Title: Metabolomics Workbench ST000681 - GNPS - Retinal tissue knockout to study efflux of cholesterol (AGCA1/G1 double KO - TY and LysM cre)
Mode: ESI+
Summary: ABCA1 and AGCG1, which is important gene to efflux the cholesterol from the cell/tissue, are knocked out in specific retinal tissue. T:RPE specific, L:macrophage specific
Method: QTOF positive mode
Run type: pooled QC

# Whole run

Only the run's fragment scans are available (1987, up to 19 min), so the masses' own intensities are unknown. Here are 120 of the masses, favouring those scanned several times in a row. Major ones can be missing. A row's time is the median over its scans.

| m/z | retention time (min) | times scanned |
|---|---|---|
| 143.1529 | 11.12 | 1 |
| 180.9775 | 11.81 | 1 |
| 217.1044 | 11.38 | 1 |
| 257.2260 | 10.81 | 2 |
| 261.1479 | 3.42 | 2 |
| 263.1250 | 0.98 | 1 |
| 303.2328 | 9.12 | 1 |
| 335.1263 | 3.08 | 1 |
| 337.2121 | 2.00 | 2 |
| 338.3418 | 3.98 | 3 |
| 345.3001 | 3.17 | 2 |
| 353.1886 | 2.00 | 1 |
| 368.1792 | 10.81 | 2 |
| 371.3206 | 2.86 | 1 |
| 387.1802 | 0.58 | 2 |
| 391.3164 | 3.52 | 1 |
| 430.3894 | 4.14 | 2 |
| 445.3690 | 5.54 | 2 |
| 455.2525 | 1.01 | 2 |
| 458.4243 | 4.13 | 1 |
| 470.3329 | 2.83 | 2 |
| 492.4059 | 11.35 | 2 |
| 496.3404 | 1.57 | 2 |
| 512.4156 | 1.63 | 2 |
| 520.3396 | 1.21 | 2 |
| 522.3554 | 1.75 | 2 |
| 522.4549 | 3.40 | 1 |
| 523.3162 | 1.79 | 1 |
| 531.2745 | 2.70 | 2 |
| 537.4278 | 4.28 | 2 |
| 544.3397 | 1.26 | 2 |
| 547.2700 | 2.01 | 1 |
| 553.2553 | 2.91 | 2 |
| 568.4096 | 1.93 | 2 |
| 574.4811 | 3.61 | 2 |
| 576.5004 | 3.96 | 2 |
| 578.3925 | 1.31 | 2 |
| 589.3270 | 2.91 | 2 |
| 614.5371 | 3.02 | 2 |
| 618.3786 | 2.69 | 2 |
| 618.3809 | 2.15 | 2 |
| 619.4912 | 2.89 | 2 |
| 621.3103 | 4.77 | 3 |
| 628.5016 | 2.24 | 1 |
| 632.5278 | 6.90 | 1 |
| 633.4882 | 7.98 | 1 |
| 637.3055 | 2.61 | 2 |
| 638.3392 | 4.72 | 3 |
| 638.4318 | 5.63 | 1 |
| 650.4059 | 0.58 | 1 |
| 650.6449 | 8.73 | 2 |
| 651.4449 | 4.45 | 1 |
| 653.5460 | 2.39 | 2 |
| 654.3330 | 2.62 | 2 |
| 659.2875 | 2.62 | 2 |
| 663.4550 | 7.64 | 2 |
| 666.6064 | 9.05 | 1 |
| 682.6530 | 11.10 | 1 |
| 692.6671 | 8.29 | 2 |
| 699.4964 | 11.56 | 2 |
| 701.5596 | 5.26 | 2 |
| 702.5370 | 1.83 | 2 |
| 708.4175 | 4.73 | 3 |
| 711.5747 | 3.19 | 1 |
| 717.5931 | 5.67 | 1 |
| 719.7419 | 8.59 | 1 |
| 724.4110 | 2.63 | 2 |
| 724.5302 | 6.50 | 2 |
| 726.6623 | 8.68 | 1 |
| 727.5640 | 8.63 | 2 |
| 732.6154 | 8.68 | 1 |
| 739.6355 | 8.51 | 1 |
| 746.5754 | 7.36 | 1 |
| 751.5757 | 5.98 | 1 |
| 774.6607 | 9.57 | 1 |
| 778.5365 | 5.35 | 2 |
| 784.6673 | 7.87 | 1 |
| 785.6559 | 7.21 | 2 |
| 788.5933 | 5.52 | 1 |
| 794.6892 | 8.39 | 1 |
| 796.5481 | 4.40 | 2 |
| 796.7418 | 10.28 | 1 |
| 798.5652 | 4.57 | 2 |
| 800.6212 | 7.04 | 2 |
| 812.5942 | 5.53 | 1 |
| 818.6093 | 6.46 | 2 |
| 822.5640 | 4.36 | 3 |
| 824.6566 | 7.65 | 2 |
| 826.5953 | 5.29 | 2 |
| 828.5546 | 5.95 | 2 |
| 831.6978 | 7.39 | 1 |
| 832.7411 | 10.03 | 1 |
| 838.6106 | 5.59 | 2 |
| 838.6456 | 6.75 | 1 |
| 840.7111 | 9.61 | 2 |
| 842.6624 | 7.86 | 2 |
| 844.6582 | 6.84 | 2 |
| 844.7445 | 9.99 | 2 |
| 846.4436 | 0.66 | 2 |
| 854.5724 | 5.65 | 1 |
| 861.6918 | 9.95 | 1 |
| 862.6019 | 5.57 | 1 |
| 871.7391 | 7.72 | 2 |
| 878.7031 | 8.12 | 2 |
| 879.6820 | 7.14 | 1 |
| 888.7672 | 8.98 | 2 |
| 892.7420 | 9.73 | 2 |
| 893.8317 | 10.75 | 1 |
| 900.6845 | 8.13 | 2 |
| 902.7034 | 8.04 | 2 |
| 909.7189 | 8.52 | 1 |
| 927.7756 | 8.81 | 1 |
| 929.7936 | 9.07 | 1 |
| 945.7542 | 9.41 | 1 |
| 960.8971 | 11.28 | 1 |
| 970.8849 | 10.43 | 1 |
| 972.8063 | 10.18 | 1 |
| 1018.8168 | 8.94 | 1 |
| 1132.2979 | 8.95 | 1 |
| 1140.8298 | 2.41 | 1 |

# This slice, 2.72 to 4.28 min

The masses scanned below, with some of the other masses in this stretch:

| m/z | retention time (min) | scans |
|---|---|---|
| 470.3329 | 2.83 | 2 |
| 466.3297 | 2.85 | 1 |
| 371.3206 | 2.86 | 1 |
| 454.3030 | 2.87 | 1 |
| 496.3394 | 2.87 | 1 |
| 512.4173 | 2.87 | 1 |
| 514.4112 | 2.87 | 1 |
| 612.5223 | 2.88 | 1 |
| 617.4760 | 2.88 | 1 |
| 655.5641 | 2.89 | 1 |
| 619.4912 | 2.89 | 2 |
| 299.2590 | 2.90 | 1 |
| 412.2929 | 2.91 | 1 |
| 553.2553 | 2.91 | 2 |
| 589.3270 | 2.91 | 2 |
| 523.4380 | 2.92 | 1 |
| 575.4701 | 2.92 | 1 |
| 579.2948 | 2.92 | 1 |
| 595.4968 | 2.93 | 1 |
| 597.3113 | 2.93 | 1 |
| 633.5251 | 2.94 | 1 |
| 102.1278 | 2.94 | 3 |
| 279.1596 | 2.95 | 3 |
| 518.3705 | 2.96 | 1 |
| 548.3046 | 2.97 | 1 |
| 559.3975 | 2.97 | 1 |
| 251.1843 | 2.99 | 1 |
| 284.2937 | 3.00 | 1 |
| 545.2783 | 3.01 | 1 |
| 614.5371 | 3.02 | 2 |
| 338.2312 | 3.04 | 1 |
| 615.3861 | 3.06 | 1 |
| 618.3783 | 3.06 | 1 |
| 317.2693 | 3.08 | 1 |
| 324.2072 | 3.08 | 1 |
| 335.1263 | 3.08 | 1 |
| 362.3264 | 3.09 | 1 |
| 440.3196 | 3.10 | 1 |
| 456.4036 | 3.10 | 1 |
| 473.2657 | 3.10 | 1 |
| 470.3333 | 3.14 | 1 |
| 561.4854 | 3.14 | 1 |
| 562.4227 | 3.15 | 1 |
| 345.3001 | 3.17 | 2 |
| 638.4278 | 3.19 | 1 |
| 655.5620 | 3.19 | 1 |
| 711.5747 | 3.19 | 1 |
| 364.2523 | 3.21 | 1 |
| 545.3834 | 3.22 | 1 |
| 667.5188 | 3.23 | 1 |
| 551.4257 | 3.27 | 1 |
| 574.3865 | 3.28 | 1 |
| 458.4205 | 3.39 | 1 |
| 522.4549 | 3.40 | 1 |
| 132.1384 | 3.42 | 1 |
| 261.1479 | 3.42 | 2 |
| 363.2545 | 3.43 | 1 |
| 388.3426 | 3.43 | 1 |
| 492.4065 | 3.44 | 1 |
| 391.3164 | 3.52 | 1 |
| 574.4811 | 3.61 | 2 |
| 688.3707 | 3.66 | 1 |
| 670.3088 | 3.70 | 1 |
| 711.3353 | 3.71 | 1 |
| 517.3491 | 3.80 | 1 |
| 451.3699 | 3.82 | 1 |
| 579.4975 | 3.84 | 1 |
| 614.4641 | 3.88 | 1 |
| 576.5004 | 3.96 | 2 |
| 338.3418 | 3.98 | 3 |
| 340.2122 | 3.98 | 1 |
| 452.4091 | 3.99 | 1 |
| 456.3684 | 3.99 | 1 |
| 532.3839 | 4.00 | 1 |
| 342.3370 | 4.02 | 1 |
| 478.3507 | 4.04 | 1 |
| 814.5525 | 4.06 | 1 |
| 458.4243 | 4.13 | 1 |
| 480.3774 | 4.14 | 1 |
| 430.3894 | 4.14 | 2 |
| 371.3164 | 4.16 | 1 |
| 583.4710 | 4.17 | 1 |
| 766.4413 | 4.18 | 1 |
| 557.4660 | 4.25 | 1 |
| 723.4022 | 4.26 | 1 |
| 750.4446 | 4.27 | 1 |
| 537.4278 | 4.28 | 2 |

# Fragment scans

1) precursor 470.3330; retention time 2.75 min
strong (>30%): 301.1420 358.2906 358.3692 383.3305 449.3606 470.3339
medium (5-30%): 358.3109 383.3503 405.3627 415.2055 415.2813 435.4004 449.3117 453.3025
Losses from the precursor: NH3 to 453.3025. Formula: undetermined. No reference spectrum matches.

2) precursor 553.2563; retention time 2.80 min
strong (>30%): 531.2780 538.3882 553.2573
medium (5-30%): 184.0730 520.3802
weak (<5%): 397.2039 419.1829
Tentative composition C33H38NaO6+. Another ion of the same compound would help confirm this.

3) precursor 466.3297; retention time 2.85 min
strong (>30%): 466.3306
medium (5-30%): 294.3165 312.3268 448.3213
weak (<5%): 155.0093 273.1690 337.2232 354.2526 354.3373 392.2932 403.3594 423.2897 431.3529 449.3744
Likely formula C23H48NO6P ([M+H]+, ion C23H49NO6P+). Confidence 0.96. Likely class: Glycerophospholipids.
Peak assignments:
155.0093 C3H8O5P+
294.3165 C20H40N+
312.3268 C20H42NO+
392.2932 C20H43NO4P+
448.3213 C23H47NO5P+
466.3306 C23H49NO6P+ precursor

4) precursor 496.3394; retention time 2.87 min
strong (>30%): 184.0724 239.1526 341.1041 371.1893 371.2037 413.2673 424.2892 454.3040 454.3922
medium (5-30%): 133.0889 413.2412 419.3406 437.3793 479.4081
lysophosphatidylcholine; LPC 16:0; C24H50NO7P; [M+H]+. The spectrum gives chain length, not branching or attachment site.
Peak assignments:
184.0724 C5H15NO4P+
413.2673 C19H42O7P+

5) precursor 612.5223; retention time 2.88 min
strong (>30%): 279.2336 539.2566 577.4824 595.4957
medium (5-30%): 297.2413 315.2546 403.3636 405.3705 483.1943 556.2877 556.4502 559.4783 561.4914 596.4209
Tentative composition C36H70NO6+. Confidence 0.58.
Peak assignments:
279.2336 C18H31O2+
297.2413 C18H33O3+
405.3705 C27H49O2+
577.4824 C36H65O5+
595.4957 C36H67O6+

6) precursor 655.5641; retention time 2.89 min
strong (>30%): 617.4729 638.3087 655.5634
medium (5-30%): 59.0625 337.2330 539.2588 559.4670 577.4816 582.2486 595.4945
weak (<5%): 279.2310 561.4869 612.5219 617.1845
Composition C38H75N2O6+; not identified further. Another ion of the same compound would help confirm this. Much of the strong signal is not assigned to this ion.

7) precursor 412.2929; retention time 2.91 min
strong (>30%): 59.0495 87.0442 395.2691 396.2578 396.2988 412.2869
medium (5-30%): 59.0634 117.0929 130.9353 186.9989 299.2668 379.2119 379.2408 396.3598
Small ions: 87.0442 C4H7O2+, 59.0495 C3H7O+. Formula: undetermined. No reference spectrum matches.

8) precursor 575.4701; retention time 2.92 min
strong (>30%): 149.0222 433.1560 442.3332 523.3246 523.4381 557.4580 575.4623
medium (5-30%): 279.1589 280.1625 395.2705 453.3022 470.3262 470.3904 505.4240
Tentative composition C36H63O5+. This spectrum alone may not be enough to confirm it. Much of the strong signal is not assigned to this ion.

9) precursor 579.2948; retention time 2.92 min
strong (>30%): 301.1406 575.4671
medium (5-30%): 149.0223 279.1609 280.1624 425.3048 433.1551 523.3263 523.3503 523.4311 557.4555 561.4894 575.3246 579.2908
Tentative composition C32H44NaO8+. Confidence 0.53.
Peak assignments:
149.0223 C8H5O3+
579.2908 C32H44NaO8+ precursor

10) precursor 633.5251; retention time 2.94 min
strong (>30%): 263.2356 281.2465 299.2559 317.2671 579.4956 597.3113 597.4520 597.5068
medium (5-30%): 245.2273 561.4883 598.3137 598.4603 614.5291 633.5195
Possibly a dimer of the ion at 317.2671. Candidate ion formulas, none certain: C36H74O6P+ 0.34. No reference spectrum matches.

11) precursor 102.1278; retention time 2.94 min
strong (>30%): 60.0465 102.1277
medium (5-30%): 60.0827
Tentative composition C6H16N+. Much of the strong signal is not assigned to this ion.

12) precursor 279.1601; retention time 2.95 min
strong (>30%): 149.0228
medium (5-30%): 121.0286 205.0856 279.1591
Tentatively Dibutyl phthalate, CCCCOC(=O)c1ccccc1C(=O)OCCCC or a related isomer (C16H22O4, [M+H]+). Confidence 0.52. Likely class: Benzene and substituted derivatives.
Peak assignments:
121.0286 C7H5O2+
149.0228 C8H5O3+
205.0856 C12H13O3+
279.1591 C16H23O4+ precursor
Candidates for C16H22O4 [M+H]+, with the chance of each:
0.34 Dibutyl phthalate, CCCCOC(=O)c1ccccc1C(=O)OCCCC
0.08 Butyl isobutyl phthalate, CCCCOC(=O)c1ccccc1C(=O)OCC(C)C
0.07 Octyl hydrogen phthalate, CCCCCCCCOC(=O)c1ccccc1C(=O)O
0.06 Diisobutyl phthalate, CC(C)COC(=O)c1ccccc1C(=O)OCC(C)C
0.45 other

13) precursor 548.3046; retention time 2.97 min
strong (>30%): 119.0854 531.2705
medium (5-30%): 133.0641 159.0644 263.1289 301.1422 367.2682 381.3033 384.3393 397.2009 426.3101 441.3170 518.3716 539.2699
Likely formula C33H38O6 ([M+NH4]+, ion C33H42NO6+). Confidence 0.85.
Peak assignments:
119.0854 C9H11+
133.0641 C9H9O+
159.0644 C7H11O4+
263.1289 C15H19O4+
301.1422 C18H21O4+
397.2009 C24H29O5+
441.3170 C32H41O+
531.2705 C33H39O6+

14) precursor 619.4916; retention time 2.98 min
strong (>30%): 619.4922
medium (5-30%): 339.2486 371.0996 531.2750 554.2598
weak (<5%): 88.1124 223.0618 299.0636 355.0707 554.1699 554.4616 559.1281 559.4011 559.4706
Composition C36H68NaO6+; not identified further. Another ion of the same compound would help confirm this.

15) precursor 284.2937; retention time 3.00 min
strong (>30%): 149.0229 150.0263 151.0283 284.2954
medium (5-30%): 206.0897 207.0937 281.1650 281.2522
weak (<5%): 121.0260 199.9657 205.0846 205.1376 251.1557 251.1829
Tentative composition C18H38NO+. Much of the strong signal is not assigned to this ion.

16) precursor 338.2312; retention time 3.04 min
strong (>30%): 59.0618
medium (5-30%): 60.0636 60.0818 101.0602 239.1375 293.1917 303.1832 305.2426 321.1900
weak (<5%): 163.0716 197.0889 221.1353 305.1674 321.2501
Tentative composition C19H32NO4+. This scan alone may not settle the call. Much of the strong signal is not assigned to this ion.

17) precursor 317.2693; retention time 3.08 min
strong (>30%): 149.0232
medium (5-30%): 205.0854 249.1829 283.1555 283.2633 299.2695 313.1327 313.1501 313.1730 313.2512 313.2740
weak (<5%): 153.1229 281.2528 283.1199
Tentative composition C18H37O4+.

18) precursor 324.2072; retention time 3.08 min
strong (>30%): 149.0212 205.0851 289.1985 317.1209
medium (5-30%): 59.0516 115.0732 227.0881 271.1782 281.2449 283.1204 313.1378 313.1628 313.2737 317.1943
Formula: undetermined. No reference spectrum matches.

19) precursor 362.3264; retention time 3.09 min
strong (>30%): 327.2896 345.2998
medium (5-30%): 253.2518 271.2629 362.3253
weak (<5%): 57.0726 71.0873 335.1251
Composition C20H44NO4+; not identified further. Confidence 1.00. Likely class: Glycerolipids.
Peak assignments:
253.2518 C17H33O+
271.2629 C17H35O2+
327.2896 C20H39O3+
345.2998 C20H41O4+
362.3253 C20H44NO4+ precursor

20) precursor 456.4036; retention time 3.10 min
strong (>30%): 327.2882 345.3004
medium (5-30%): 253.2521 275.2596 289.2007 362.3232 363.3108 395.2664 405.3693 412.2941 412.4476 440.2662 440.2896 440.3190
Candidate ion formulas, none certain: C27H54NO4+ 0.38. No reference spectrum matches.

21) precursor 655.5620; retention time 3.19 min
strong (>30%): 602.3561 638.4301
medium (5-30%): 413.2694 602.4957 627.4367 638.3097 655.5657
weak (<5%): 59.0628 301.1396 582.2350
Tentative composition C38H75N2O6+. Another ion of the same compound would help confirm this. Much of the strong signal is not assigned to this ion.

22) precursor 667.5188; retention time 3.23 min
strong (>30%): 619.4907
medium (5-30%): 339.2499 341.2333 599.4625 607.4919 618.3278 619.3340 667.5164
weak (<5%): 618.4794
Candidate ion formulas, none certain: C39H71O8+ 0.38. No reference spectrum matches.

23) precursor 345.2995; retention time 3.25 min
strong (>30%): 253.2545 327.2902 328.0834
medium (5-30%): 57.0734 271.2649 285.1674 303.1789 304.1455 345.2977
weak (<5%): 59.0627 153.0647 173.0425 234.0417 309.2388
Tentatively the lipid MG 17:0 (C20H40O4, [M+H]+). This scan alone may not settle the call. Confidence 0.58.
Peak assignments:
271.2649 C17H35O2+
327.2902 C20H39O3+
345.2977 C20H41O4+ precursor

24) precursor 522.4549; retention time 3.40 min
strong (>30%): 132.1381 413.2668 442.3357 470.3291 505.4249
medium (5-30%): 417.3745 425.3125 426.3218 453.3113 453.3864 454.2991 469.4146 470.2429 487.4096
Losses from the precursor: NH3 to 505.4249. Small ions: 132.1381 C7H18NO+. Formula: undetermined. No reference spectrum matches.

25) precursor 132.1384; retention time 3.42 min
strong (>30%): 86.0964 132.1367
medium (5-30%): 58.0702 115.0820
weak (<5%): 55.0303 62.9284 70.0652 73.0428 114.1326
Losses from the precursor: C2H6O to 86.0964. Small ions: 86.0964 C5H12N+. Often a marker: 86.0964 (leucine or isoleucine immonium); isomers are possible. Candidate ion formulas, none certain: C7H18NO+ 0.10. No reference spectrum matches.

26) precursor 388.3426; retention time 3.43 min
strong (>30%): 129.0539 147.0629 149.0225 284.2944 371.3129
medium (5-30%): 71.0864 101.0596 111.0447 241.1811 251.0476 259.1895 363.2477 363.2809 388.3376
Composition C22H46NO4+; not identified further. Confidence 1.00. Likely class: Fatty Acyls.
Peak assignments:
71.0864 C5H11+
101.0596 C5H9O2+
111.0447 C6H7O2+
129.0539 C6H9O3+
259.1895 C14H27O4+
284.2944 C18H38NO+
371.3129 C22H43O4+
388.3376 C22H46NO4+ precursor

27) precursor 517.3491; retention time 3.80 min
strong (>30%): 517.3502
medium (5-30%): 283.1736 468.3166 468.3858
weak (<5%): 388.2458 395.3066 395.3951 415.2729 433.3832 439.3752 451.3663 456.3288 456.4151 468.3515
Tentative composition C29H50NaO6+. Another ion of the same compound would help confirm this.

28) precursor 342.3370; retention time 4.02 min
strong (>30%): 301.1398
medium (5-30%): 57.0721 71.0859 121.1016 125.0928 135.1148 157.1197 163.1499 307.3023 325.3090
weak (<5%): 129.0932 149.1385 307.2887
Losses from the precursor: NH3 to 325.3090. Small ions: 121.1016 C9H13+, 71.0859 C5H11+. Formula: undetermined. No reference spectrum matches.

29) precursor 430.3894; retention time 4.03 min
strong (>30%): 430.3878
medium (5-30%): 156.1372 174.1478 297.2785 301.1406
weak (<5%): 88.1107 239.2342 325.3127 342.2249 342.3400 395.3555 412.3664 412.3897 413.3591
Likely formula C25H51NO4 ([M+H]+, ion C25H52NO4+). Confidence 0.93. Likely class: Fatty Acyls.
Peak assignments:
156.1372 C9H18NO+
174.1478 C9H20NO2+
297.2785 C19H37O2+
413.3591 C25H49O4+
430.3878 C25H52NO4+ precursor
Candidates for C25H51NO4 [M+H]+, with the chance of each:
0.17 CCCCCCCCCCCCCCCC(=O)OC(C)CN(CC(C)O)CC(C)O (in silico)
0.83 other

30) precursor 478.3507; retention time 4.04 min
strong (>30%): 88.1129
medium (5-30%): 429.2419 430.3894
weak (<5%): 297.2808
Tentative composition C26H49NNaO5+. Another ion of the same compound would help confirm this. Confidence 0.85.
Peak assignments:
88.1129 C5H14N+

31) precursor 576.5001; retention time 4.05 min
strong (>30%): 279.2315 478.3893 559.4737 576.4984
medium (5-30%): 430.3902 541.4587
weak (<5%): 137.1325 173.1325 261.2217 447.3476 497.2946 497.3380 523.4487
Composition C36H66NO4+; not identified further. Confidence 1.00.
Peak assignments:
279.2315 C18H31O2+
430.3902 C25H52NO4+
478.3893 C29H52NO4+
541.4587 C36H61O3+
559.4737 C36H63O4+
576.4984 C36H66NO4+ precursor

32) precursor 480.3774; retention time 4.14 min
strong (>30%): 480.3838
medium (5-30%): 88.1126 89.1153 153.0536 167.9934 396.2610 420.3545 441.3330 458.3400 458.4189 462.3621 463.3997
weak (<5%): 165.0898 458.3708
Losses from the precursor: H2O to 462.3621, C2H4O2 to 420.3545. Small ions: 88.1126 C5H14N+. Formula: undetermined. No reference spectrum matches.

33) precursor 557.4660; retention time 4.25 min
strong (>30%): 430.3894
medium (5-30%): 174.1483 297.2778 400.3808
Candidate ion formulas, none certain: C35H61N2O3+ 0.09. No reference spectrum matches.

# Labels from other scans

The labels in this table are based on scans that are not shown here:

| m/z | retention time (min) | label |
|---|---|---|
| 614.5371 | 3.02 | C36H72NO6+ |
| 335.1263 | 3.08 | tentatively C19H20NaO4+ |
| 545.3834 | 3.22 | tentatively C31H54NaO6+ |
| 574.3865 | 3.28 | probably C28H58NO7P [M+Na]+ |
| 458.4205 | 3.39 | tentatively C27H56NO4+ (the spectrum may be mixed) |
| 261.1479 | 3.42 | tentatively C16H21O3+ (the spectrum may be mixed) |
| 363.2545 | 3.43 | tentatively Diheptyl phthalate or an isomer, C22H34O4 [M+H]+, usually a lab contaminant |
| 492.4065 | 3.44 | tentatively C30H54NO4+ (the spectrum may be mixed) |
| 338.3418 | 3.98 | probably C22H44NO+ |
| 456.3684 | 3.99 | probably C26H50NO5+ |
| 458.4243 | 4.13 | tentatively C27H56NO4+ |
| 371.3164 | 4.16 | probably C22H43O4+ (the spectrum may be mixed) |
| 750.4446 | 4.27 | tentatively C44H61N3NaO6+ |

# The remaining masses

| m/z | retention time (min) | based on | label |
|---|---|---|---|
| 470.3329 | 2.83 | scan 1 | no label |
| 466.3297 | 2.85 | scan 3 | probably C23H48NO6P [M+H]+ |
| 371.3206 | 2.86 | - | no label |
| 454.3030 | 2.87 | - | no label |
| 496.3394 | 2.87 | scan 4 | LPC 16:0, C24H50NO7P [M+H]+ |
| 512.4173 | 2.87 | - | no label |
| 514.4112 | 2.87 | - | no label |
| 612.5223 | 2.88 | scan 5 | tentatively C36H70NO6+ |
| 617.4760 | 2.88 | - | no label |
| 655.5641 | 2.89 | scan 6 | probably C38H75N2O6+ (the spectrum may be mixed) |
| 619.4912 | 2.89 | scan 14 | probably C36H68NaO6+ |
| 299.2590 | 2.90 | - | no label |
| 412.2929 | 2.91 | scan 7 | no label |
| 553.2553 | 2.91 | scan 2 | tentatively C33H38NaO6+ |
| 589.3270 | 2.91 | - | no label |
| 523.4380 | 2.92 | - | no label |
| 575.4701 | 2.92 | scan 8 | tentatively C36H63O5+ (the spectrum may be mixed) |
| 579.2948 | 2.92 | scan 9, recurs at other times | tentatively C32H44NaO8+ (perhaps background, or a peak's tail) |
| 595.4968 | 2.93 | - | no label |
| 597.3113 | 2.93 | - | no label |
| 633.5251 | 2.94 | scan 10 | no label |
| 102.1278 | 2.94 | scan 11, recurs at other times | tentatively C6H16N+ (the spectrum may be mixed) (perhaps background, or a peak's tail) |
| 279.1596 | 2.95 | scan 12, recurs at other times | tentatively Dibutyl phthalate or an isomer, C16H22O4 [M+H]+, usually a lab contaminant (perhaps background, or a peak's tail) |
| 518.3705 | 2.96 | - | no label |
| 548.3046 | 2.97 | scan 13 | probably C33H38O6 [M+NH4]+ |
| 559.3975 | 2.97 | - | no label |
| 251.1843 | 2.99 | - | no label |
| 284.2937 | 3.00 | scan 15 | tentatively C18H38NO+ (the spectrum may be mixed) |
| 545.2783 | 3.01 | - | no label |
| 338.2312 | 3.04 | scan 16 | tentatively C19H32NO4+ (the spectrum may be mixed) |
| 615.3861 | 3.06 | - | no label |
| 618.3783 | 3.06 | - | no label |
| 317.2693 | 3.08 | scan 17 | tentatively C18H37O4+ |
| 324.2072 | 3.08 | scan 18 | no label |
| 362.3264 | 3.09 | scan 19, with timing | probably [M+NH4]+ of the molecule that gives 345.3001 (tentatively MG 17:0) |
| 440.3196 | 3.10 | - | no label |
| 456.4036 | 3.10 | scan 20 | no label |
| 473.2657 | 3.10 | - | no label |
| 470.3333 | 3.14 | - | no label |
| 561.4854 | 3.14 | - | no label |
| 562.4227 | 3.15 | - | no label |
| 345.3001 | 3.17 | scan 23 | tentatively MG 17:0, C20H40O4 [M+H]+ |
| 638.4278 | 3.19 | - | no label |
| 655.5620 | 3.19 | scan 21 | tentatively C38H75N2O6+ (the spectrum may be mixed) |
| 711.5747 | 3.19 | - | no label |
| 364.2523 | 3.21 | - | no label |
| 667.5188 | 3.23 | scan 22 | no label |
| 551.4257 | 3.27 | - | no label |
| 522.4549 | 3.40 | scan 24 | no label |
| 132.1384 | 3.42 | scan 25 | no label |
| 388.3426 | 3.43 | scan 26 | C22H46NO4+ |
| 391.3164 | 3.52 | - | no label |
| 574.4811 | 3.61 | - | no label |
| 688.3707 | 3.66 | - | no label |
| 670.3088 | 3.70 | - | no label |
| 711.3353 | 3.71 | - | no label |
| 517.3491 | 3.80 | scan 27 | tentatively C29H50NaO6+ |
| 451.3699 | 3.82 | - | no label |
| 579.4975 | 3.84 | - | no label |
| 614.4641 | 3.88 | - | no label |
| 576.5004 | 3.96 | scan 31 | C36H66NO4+ |
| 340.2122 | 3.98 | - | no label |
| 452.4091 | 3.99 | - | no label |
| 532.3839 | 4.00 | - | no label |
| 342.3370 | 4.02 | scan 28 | no label |
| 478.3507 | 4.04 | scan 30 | tentatively C26H49NNaO5+ |
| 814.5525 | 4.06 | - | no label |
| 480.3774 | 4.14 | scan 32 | no label |
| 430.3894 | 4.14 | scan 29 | probably C25H51NO4 [M+H]+ |
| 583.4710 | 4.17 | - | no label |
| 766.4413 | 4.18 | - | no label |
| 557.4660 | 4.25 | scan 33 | no label |
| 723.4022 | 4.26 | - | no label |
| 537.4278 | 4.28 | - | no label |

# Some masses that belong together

- At 3.17 min, 2 masses probably come from one molecule, tentatively MG 17:0 (C20H40O4): 345.3001 [M+H]+ and 362.3264 [M+NH4]+.